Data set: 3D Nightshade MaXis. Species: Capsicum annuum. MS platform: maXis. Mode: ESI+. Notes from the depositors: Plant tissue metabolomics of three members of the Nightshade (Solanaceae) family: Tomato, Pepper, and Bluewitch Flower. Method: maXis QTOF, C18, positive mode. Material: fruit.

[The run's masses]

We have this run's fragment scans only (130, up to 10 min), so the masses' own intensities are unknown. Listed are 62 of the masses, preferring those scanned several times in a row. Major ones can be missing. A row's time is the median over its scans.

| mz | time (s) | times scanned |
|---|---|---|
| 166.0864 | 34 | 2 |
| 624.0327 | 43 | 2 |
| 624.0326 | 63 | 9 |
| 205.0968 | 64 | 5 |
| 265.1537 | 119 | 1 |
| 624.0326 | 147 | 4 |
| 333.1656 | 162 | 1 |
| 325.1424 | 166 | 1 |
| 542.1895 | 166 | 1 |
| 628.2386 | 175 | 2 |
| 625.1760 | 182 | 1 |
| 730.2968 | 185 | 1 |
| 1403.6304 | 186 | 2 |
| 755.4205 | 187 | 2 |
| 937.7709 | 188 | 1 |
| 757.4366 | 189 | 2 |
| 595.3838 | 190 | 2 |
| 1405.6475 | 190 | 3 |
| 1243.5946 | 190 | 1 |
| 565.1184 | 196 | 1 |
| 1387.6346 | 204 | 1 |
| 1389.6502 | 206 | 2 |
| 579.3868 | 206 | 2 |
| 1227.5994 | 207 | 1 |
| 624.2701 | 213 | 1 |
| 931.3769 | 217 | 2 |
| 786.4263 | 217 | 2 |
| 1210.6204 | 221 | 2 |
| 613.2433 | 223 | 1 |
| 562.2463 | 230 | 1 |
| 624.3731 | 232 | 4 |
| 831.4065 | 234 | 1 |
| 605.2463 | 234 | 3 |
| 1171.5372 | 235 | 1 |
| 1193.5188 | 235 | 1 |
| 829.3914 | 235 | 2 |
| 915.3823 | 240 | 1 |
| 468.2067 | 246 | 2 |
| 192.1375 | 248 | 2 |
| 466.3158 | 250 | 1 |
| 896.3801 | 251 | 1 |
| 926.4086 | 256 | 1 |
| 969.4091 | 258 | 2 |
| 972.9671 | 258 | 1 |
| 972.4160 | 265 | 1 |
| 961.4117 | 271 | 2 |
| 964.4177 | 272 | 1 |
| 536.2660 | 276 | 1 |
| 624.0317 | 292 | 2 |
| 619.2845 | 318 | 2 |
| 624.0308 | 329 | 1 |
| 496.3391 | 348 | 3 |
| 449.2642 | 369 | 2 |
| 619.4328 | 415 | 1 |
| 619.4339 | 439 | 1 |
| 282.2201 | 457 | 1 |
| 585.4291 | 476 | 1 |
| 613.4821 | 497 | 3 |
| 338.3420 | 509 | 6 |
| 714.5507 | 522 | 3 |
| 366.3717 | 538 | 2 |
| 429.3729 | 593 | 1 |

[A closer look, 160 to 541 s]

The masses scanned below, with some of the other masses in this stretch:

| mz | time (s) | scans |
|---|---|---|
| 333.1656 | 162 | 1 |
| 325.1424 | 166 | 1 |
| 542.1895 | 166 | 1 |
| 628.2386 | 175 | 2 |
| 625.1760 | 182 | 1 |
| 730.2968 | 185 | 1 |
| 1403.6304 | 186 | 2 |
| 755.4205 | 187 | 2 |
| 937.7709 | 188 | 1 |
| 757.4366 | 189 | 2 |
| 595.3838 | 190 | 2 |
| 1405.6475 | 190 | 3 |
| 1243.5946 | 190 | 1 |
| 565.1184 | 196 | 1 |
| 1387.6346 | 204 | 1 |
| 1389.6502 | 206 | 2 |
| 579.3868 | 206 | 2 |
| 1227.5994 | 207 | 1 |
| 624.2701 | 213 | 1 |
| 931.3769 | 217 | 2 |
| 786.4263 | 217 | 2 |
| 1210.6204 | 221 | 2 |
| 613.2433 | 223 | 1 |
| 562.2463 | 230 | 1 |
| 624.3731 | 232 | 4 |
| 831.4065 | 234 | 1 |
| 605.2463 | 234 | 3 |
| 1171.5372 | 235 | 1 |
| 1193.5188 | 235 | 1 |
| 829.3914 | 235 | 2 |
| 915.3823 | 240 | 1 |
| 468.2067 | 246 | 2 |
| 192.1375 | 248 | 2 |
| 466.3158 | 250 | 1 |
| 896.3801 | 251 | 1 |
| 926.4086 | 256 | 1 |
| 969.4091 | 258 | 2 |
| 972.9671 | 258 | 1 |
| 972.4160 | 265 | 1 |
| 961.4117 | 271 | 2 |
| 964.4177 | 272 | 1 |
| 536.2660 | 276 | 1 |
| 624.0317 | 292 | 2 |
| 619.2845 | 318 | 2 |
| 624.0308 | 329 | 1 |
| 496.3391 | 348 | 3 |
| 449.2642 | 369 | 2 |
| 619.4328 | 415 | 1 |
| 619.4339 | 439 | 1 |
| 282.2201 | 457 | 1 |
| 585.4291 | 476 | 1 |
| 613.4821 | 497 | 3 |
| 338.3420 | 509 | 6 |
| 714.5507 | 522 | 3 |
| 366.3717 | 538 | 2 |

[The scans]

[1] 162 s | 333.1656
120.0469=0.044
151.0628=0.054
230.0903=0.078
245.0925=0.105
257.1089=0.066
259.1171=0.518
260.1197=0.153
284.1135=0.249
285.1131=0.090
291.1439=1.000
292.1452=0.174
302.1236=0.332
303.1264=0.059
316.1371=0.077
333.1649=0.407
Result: Likely formula C15H20N6O3 ([M+H]+, ion C15H21N6O3+). Confidence 0.70.
Assigned peaks: 245.0925 = C13H13N2O3+ loss of C2H8N4; 259.1171 = C13H15N4O2+ loss of C2H6N2O; 284.1135 = C14H14N5O2+; 291.1439 = C14H19N4O3+ loss of CH2N2; 302.1236 = C14H16N5O3+ loss of CH5N; 333.1649 = C15H21N6O3+ (precursor)

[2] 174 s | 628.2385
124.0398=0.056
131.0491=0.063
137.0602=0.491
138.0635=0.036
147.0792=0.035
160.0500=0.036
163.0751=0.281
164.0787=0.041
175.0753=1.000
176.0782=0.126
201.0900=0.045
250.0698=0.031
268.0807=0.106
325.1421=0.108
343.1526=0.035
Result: Likely formula C32H37NO12 ([M+H]+, ion C32H38NO12+). Confidence 0.70.
Assigned peaks: 124.0398 = C6H6NO2+; 131.0491 = C9H7O+; 137.0602 = C8H9O2+; 163.0751 = C10H11O2+; 175.0753 = C11H11O2+; 201.0900 = C13H13O2+; 268.0807 = C12H14NO6+; 325.1421 = C20H21O4+

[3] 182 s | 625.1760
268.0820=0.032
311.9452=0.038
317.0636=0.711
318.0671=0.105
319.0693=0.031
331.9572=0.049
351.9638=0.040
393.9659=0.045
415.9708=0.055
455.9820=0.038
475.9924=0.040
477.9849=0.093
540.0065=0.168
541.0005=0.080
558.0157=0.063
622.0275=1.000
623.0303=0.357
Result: The ion is C28H33O16+. Some main peaks are unassigned, so the spectrum may be mixed.

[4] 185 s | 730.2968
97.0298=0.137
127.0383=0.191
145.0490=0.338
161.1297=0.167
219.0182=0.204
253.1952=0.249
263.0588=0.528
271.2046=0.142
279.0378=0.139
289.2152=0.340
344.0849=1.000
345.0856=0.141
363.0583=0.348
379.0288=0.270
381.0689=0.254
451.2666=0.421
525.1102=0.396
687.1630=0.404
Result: Formula candidates: C39H44N3O11+, score 0.11. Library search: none.

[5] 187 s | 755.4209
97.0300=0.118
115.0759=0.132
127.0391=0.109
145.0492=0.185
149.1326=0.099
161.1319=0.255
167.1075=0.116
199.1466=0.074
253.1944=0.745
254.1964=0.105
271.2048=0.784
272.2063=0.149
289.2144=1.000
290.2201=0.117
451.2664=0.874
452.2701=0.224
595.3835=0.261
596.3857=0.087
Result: Tentative composition C39H63O14+. Confidence 0.90. Likely class: Steroids and steroid derivatives.
Assigned peaks: 115.0759 = C6H11O2+; 127.0391 = C6H7O3+; 145.0492 = C6H9O4+; 149.1326 = C11H17+; 161.1319 = C12H17+; 167.1075 = C10H15O2+; 199.1466 = C15H19+; 253.1944 = C19H25+; 271.2048 = C19H27O+; 289.2144 = C19H29O2+; 451.2664 = C25H39O7+; 595.3835 = C33H55O9+

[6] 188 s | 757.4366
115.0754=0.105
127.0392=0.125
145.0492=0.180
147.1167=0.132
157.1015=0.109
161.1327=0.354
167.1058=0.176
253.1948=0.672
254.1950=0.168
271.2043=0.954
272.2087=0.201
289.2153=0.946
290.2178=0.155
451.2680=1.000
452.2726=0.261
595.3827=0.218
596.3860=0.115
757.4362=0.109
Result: [M+H]+ of C39H64O14; a weak lead is CC1CCC2(OC1)OC1CC3C4CC(OC5OC(CO)C(OC6OC(CO)C(O)C(O)C6O)C(O)C5O)C5CC(O)CCC5(C)C4CCC3(C)C1C2C or something close to it. Confidence 0.51. Likely class: Steroids and steroid derivatives.
Assigned peaks: 115.0754 = C6H11O2+; 127.0392 = C6H7O3+; 145.0492 = C6H9O4+; 147.1167 = C11H15+; 157.1015 = C12H13+; 161.1327 = C12H17+; 167.1058 = C10H15O2+; 253.1948 = C19H25+; 271.2043 = C19H27O+; 289.2153 = C19H29O2+; 451.2680 = C25H39O7+; 595.3827 = C33H55O9+; 757.4362 = C39H65O14+ (precursor)

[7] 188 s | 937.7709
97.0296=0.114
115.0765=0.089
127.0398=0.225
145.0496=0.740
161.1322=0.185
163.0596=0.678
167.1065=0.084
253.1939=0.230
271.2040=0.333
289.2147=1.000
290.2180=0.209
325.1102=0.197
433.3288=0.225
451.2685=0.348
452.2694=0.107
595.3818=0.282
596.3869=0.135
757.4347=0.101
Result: By mass alone: 161.1322 C12H17+, 115.0765 C6H11O2+, 97.0296 C5H5O2+. No formula scored well. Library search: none.

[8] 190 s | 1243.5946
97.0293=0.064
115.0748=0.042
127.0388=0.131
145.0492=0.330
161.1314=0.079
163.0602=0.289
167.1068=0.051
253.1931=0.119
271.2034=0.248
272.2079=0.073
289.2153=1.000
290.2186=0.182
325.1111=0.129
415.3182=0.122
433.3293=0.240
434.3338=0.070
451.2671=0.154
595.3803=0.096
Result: [M+H]+ of C57H94O29; a weak lead is CC1CCC2(OC1)OC1CC3C4CCC5CC(OC6OC(CO)C(O)C(OC7OC(CO)C(OC8OC(CO)C(O)C(OC9OC(CO)C(O)C(O)C9O)C8OC8OC(CO)C(O)C(O)C8O)C(O)C7O)C6O)C(O)CC5(C)C4CCC3(C)C1C2C or something close to it. Confidence 0.52. Likely class: Steroids and steroid derivatives.
Assigned peaks: 97.0293 = C5H5O2+; 115.0748 = C6H11O2+; 127.0388 = C6H7O3+; 145.0492 = C6H9O4+; 161.1314 = C12H17+; 163.0602 = C6H11O5+; 167.1068 = C10H15O2+; 253.1931 = C19H25+; 271.2034 = C19H27O+; 289.2153 = C19H29O2+; 325.1111 = C12H21O10+; 415.3182 = C27H43O3+; 433.3293 = C27H45O4+; 451.2671 = C25H39O7+

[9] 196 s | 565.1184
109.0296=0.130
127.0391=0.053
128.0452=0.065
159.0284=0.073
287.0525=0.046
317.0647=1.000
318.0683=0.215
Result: [M+H]+ of C25H24O15; a weak lead is COc1c(-c2ccc(O)c(O)c2)oc2cc(OC3OC(COC(=O)CC(=O)O)C(O)C(O)C3O)cc(O)c2c1=O or something close to it. Confidence 0.52. Likely class: Flavonoids.
Assigned peaks: 109.0296 = C6H5O2+; 127.0391 = C6H7O3+; 159.0284 = C6H7O5+; 287.0525 = C15H11O6+; 317.0647 = C16H13O7+

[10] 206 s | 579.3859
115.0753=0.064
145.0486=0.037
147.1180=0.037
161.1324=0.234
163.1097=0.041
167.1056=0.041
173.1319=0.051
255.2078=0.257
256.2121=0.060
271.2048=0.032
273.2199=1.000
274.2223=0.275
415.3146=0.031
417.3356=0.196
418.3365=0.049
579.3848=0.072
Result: [M+H]+ of C33H54O8; probably Timosaponin a1, CC1CCC2(OC1)OC1CC3C4CCC5CC(OC6OC(CO)C(O)C(O)C6O)CCC5(C)C4CCC3(C)C1C2C or a near isomer. Confidence 0.72.
Assigned peaks: 115.0753 = C6H11O2+; 161.1324 = C12H17+; 167.1056 = C10H15O2+; 173.1319 = C13H17+; 273.2199 = C19H29O+; 417.3356 = C27H45O3+; 579.3848 = C33H55O8+ (precursor)
Structure candidates, most likely first: Timosaponin a1, CC1CCC2(OC1)OC1CC3C4CCC5CC(OC6OC(CO)C(O)C(O)C6O)CCC5(C)C4CCC3(C)C1C2C as [M+H]+: 20%; Asparagoside B, CC(CCC1(O)OC2CC3C4CCC5CC(O)CCC5(C)C4CCC3(C)C2C1C)COC1OC(CO)C(O)C(O)C1O as [M+H-H2O]+: 7%; something else: 73%

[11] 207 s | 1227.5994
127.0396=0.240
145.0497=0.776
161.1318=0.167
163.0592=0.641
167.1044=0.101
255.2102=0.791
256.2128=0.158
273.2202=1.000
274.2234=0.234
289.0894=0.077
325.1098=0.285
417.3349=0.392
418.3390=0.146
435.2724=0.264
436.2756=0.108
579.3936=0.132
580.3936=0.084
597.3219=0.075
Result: [M+H-H2O]+ of C57H96O29; a weak lead is CC(CCC1(O)OC2CC3C4CCC5CC(OC6OC(CO)C(OC7OC(CO)C(O)C(OC8OC(CO)C(O)C(O)C8O)C7OC7OC(CO)C(O)C(O)C7O)C(O)C6O)CCC5(C)C4CCC3(C)C2C1C)COC1OC(CO)C(O)C(O)C1O or something close to it. Confidence 0.52.
Assigned peaks: 127.0396 = C6H7O3+; 145.0497 = C6H9O4+; 161.1318 = C12H17+; 163.0592 = C6H11O5+; 255.2102 = C19H27+; 273.2202 = C19H29O+; 289.0894 = C12H17O8+; 417.3349 = C27H45O3+; 435.2724 = C25H39O6+

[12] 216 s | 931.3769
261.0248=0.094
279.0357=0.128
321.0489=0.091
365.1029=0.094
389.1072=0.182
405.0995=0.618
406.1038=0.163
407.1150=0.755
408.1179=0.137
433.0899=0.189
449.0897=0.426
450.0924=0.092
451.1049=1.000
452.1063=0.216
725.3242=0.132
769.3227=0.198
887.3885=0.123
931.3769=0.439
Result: Tentative composition C41H64NaO22+. Confidence 0.69.
Assigned peaks: 261.0248 = C9H9O9+; 279.0357 = C9H11O10+; 769.3227 = C35H54NaO17+; 887.3885 = C40H64NaO20+ loss of CO2; 931.3769 = C41H64NaO22+ (precursor)

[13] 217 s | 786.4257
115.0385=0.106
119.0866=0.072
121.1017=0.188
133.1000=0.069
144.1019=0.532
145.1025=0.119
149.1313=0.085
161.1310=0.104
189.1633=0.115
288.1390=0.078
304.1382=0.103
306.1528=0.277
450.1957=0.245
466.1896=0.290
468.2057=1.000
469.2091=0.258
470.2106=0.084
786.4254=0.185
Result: By mass alone: 121.1017 C9H13+, 119.0866 C9H11+. No formula scored well. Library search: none.

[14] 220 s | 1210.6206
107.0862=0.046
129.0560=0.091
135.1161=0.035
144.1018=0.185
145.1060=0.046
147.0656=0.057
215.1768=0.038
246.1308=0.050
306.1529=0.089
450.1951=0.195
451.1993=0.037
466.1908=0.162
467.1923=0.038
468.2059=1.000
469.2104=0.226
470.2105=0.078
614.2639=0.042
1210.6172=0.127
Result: Tentative composition C57H96NO26+. Confidence 0.54.
Assigned peaks: 107.0862 = C8H11+; 144.1018 = C7H14NO2+; 147.0656 = C6H11O4+; 306.1529 = C13H24NO7+; 450.1951 = C19H32NO11+; 466.1908 = C19H32NO12+; 468.2059 = C19H34NO12+; 1210.6172 = C57H96NO26+ (precursor)

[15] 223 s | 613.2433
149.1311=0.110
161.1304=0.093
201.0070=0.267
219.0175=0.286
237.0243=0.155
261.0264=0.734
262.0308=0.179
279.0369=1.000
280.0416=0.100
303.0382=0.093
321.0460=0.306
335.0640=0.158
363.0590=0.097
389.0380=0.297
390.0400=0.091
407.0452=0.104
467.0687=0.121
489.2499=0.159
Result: No formula scored well. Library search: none.

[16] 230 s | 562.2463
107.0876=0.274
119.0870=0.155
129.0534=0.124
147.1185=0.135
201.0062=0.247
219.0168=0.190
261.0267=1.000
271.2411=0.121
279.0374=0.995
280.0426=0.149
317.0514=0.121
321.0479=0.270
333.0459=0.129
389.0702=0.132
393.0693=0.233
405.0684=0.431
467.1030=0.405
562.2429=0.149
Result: No formula scored well. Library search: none.

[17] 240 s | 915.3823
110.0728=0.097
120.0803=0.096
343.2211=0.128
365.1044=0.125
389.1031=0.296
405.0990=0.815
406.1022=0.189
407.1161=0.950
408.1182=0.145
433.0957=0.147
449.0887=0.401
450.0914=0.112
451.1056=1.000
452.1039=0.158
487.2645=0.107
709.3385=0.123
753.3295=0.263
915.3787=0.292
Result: Precursor loses C6H10O5 to 753.3295. No formula scored well. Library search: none.

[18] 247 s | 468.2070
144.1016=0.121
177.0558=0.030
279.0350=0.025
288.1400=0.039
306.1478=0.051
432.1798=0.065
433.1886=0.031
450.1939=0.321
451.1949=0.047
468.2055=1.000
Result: Tentative composition C19H34NO12+. Confidence 0.62.
Assigned peaks: 144.1016 = C7H14NO2+; 177.0558 = C10H9O3+; 279.0350 = C9H11O10+; 450.1939 = C19H32NO11+ loss of H2O; 468.2055 = C19H34NO12+ (precursor)

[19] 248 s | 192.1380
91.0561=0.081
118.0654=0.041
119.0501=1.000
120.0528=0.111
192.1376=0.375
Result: The ion is C12H18NO+. Confidence 0.94. Likely class: Benzene and substituted derivatives. This scan alone may not settle the call.
Assigned peaks: 118.0654 = C8H8N+ loss of C4H10O; 119.0501 = C8H7O+ loss of C4H11N; 192.1376 = C12H18NO+ (precursor)

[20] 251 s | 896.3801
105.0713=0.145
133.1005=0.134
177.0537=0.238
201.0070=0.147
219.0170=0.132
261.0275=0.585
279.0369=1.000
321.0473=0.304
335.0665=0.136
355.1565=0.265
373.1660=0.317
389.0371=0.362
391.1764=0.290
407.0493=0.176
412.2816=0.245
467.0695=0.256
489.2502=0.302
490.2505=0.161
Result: No formula scored well. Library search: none.

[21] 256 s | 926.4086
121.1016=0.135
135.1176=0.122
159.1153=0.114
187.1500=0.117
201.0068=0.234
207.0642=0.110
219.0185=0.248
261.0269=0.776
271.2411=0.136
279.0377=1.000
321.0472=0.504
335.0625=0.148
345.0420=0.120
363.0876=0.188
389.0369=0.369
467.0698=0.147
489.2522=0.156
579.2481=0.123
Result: By mass alone: 135.1176 C10H15+, 121.1016 C9H13+. No formula scored well. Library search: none.

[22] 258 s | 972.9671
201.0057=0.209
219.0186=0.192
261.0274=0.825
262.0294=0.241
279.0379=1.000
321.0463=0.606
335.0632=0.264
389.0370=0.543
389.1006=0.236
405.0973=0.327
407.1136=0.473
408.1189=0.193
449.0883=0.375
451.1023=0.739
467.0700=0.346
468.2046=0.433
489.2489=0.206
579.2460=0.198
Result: No formula scored well. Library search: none.

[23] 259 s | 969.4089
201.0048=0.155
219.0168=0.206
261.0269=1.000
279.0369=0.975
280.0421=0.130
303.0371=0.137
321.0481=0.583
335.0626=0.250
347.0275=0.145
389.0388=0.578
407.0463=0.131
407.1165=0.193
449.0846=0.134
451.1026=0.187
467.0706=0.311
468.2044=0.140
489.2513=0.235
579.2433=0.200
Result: No formula scored well. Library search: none.

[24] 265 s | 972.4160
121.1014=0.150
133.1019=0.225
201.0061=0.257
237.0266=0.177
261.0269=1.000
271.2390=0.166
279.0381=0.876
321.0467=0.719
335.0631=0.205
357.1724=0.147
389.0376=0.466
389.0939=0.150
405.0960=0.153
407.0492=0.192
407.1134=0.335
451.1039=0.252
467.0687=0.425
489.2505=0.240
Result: By mass alone: 133.1019 C10H13+, 121.1014 C9H13+. No formula scored well. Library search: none.

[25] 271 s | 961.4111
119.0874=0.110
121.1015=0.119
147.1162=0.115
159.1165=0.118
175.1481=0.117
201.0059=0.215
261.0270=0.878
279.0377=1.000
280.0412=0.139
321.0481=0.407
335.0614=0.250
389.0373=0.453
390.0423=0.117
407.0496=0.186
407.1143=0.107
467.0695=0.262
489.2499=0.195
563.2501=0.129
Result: By mass alone: 159.1165 C12H15+, 121.1015 C9H13+. No formula scored well. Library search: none.

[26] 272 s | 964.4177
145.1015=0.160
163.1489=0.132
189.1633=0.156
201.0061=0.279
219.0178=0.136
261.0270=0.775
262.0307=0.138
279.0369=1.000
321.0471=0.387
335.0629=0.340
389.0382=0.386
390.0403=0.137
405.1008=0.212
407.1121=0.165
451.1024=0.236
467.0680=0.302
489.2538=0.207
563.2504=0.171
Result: By mass alone: 163.1489 C12H19+, 145.1015 C11H13+. No formula scored well. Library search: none.

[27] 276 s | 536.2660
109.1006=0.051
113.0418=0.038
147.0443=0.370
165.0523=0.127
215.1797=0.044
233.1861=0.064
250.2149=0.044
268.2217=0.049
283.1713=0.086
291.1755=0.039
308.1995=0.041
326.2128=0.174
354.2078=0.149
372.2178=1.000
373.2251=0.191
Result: Formula candidates: C26H43NNaO7S+, score 0.17. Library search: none.

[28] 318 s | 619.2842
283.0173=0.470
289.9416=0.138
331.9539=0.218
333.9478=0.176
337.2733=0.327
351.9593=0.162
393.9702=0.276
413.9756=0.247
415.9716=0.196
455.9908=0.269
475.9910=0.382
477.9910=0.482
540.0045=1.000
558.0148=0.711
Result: The ion is C27H49NaO12P+. This scan alone may not settle the call. Some main peaks are unassigned, so the spectrum may be mixed.

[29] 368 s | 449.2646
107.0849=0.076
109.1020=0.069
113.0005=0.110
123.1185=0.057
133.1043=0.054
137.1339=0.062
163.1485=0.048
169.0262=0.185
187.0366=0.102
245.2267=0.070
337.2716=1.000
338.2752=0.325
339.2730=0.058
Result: [M+H]+ of C22H41O7P; a weak lead is CCCCCC=CCC=CCCCCCCCC(=O)OCC(O)COP(=O)(O)OC or something close to it. Confidence 0.59. Likely class: Glycerophospholipids.
Assigned peaks: 107.0849 = C8H11+; 109.1020 = C8H13+; 113.0005 = CH6O4P+; 163.1485 = C12H19+; 169.0262 = C4H10O5P+; 187.0366 = C4H12O6P+; 245.2267 = C18H29+; 337.2716 = C21H37O3+

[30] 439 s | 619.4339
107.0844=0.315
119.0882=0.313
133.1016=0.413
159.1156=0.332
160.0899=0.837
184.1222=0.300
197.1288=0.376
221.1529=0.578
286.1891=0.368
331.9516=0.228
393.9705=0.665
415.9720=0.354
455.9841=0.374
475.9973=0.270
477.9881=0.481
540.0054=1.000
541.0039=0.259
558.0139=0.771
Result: The ion is C40H59O5+. This scan alone may not settle the call. Some main peaks are unassigned, so the spectrum may be mixed.

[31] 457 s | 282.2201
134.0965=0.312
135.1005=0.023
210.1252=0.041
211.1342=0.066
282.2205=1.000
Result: Tentatively N-phenyl-4-(2,4,4-trimethylpentan-2-yl)aniline, CC(C)(C)CC(C)(C)c1ccc(Nc2ccccc2)cc1 (C20H27N, [M+H]+). Confidence 0.58. Likely class: Benzene and substituted derivatives.
Assigned peaks: 134.0965 = C9H12N+; 282.2205 = C20H28N+ (precursor)
Structure candidates for C20H27N [M+H]+, most likely first: N-phenyl-4-(2,4,4-trimethylpentan-2-yl)aniline, CC(C)(C)CC(C)(C)c1ccc(Nc2ccccc2)cc1: 58%; DBDPA, CC(C)(C)c1ccc(Nc2ccc(C(C)(C)C)cc2)cc1: 10%; 4-(2-methylheptan-2-yl)-N-phenylaniline, CCCCCC(C)(C)c1ccc(Nc2ccccc2)cc1: 6%; something else: 26%

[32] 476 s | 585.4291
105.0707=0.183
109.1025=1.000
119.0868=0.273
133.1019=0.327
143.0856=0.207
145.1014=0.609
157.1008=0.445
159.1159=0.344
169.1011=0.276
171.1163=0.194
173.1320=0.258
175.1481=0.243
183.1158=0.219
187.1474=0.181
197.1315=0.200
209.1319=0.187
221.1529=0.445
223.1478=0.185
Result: The ion is C40H57O3+. Confidence 1.00. Likely class: Prenol lipids.
Assigned peaks: 105.0707 = C8H9+; 133.1019 = C10H13+; 143.0856 = C11H11+; 145.1014 = C11H13+; 157.1008 = C12H13+; 159.1159 = C12H15+; 169.1011 = C13H13+; 171.1163 = C13H15+; 173.1320 = C13H17+; 175.1481 = C13H19+; 183.1158 = C14H15+; 187.1474 = C14H19+; 197.1315 = C15H17+; 209.1319 = C16H17+; 221.1529 = C14H21O2+; 223.1478 = C17H19+

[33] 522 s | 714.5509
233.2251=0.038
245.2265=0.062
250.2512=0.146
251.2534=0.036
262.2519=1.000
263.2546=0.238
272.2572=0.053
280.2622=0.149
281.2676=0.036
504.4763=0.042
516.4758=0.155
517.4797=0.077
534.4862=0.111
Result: A weak lead: HexCer 34:2;O3, C40H75NO9, [M+H]+. Confidence 0.53.
Assigned peaks: 245.2265 = C18H29+; 250.2512 = C17H32N+; 262.2519 = C18H32N+; 272.2572 = C16H34NO2+; 280.2622 = C18H34NO+; 504.4763 = C33H62NO2+; 516.4758 = C34H62NO2+; 534.4862 = C34H64NO3+

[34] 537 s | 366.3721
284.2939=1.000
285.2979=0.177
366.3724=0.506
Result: [M+H]+ of C24H47NO; probably N-cyclohexyloctadecanamide, CCCCCCCCCCCCCCCCCC(=O)NC1CCCCC1 or a near isomer. Confidence 0.78. Likely class: Fatty Acyls.
Assigned peaks: 284.2939 = C18H38NO+ loss of C6H10; 366.3724 = C24H48NO+ (precursor)

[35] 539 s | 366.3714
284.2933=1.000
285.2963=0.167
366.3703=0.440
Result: [M+H]+ of C24H47NO; a weak lead is N-cyclohexyloctadecanamide, CCCCCCCCCCCCCCCCCC(=O)NC1CCCCC1 or something close to it. Confidence 0.66.
Assigned peaks: 284.2933 = C18H38NO+ loss of C6H10; 366.3703 = C24H48NO+ (precursor)

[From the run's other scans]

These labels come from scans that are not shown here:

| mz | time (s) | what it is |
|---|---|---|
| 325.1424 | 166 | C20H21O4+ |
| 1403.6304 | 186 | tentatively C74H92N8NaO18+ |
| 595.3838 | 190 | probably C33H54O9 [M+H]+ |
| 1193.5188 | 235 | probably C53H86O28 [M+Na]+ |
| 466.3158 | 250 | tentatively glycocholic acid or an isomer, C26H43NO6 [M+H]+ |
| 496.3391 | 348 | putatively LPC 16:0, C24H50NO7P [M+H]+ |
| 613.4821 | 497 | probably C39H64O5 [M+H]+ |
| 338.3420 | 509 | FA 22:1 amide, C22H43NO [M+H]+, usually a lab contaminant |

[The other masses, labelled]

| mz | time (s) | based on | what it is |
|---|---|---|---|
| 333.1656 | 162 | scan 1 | probably C15H20N6O3 [M+H]+ |
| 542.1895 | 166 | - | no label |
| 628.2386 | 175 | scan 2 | probably C32H37NO12 [M+H]+ |
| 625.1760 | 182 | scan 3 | probably C28H33O16+ (the spectrum may be mixed) |
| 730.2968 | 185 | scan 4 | no label |
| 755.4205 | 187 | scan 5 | tentatively C39H63O14+ |
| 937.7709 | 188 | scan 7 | no label |
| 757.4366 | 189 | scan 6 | tentatively CC1CCC2(OC1)OC1CC3C4CC(OC5OC(CO)C(OC6OC(CO)C(O)C(O)C6O)C(O)C5O)C5CC(O)CCC5(C)C4CCC3(C)C1C2C or an isomer, C39H64O14 [M+H]+ |
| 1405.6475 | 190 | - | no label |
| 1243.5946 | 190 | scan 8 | tentatively CC1CCC2(OC1)OC1CC3C4CCC5CC(OC6OC(CO)C(O)C(OC7OC(CO)C(OC8OC(CO)C(O)C(OC9OC(CO)C(O)C(O)C9O)C8OC8OC(CO)C(O)C(O)C8O)C(O)C7O)C6O)C(O)CC5(C)C4CCC3(C)C1C2C or an isomer, C57H94O29 [M+H]+ |
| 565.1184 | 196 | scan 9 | tentatively COc1c(-c2ccc(O)c(O)c2)oc2cc(OC3OC(COC(=O)CC(=O)O)C(O)C(O)C3O)cc(O)c2c1=O or an isomer, C25H24O15 [M+H]+ |
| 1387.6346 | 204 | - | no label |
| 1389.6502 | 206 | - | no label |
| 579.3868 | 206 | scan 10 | likely Timosaponin a1 or an isomer, C33H54O8 [M+H]+ |
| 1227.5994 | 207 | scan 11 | tentatively CC(CCC1(O)OC2CC3C4CCC5CC(OC6OC(CO)C(OC7OC(CO)C(O)C(OC8OC(CO)C(O)C(O)C8O)C7OC7OC(CO)C(O)C(O)C7O)C(O)C6O)CCC5(C)C4CCC3(C)C2C1C)COC1OC(CO)C(O)C(O)C1O or an isomer, C57H96O29 [M+H-H2O]+ |
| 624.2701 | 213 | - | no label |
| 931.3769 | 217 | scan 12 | tentatively C41H64NaO22+ |
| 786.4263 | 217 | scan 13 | no label |
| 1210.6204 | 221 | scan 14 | tentatively C57H96NO26+ |
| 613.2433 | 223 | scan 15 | no label |
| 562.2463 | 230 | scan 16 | no label |
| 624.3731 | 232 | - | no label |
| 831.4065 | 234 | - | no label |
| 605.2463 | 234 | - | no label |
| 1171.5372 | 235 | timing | probably [M+H]+ of the molecule that gives 1193.5188 (C53H86O28) |
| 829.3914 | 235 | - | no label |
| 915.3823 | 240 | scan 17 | no label |
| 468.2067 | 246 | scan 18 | tentatively C19H34NO12+ |
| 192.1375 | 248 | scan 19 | probably C12H18NO+ |
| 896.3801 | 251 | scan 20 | no label |
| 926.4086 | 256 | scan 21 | no label |
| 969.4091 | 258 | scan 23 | no label |
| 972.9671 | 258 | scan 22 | no label |
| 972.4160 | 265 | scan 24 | no label |
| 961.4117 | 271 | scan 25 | no label |
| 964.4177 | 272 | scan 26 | no label |
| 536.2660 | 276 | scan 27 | no label |
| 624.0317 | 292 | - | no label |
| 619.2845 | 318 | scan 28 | probably C27H49NaO12P+ (the spectrum may be mixed) |
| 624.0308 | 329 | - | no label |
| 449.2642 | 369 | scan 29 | tentatively CCCCCC=CCC=CCCCCCCCC(=O)OCC(O)COP(=O)(O)OC or an isomer, C22H41O7P [M+H]+ |
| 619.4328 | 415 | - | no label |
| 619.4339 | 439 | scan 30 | probably C40H59O5+ (the spectrum may be mixed) |
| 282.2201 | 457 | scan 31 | tentatively N-phenyl-4-(2,4,4-trimethylpentan-2-yl)aniline, C20H27N [M+H]+, usually a lab contaminant |
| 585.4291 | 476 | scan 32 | C40H57O3+ |
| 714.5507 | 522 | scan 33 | tentatively HexCer 34:2;O3, C40H75NO9 [M+H]+ |
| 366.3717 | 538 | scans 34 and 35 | likely N-cyclohexyloctadecanamide or an isomer, C24H47NO [M+H]+, usually a lab contaminant |

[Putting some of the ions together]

- At 235 s, 2 masses probably come from one molecule, C53H86O28: 1193.5188 [M+Na]+ and 1171.5372 [M+H]+.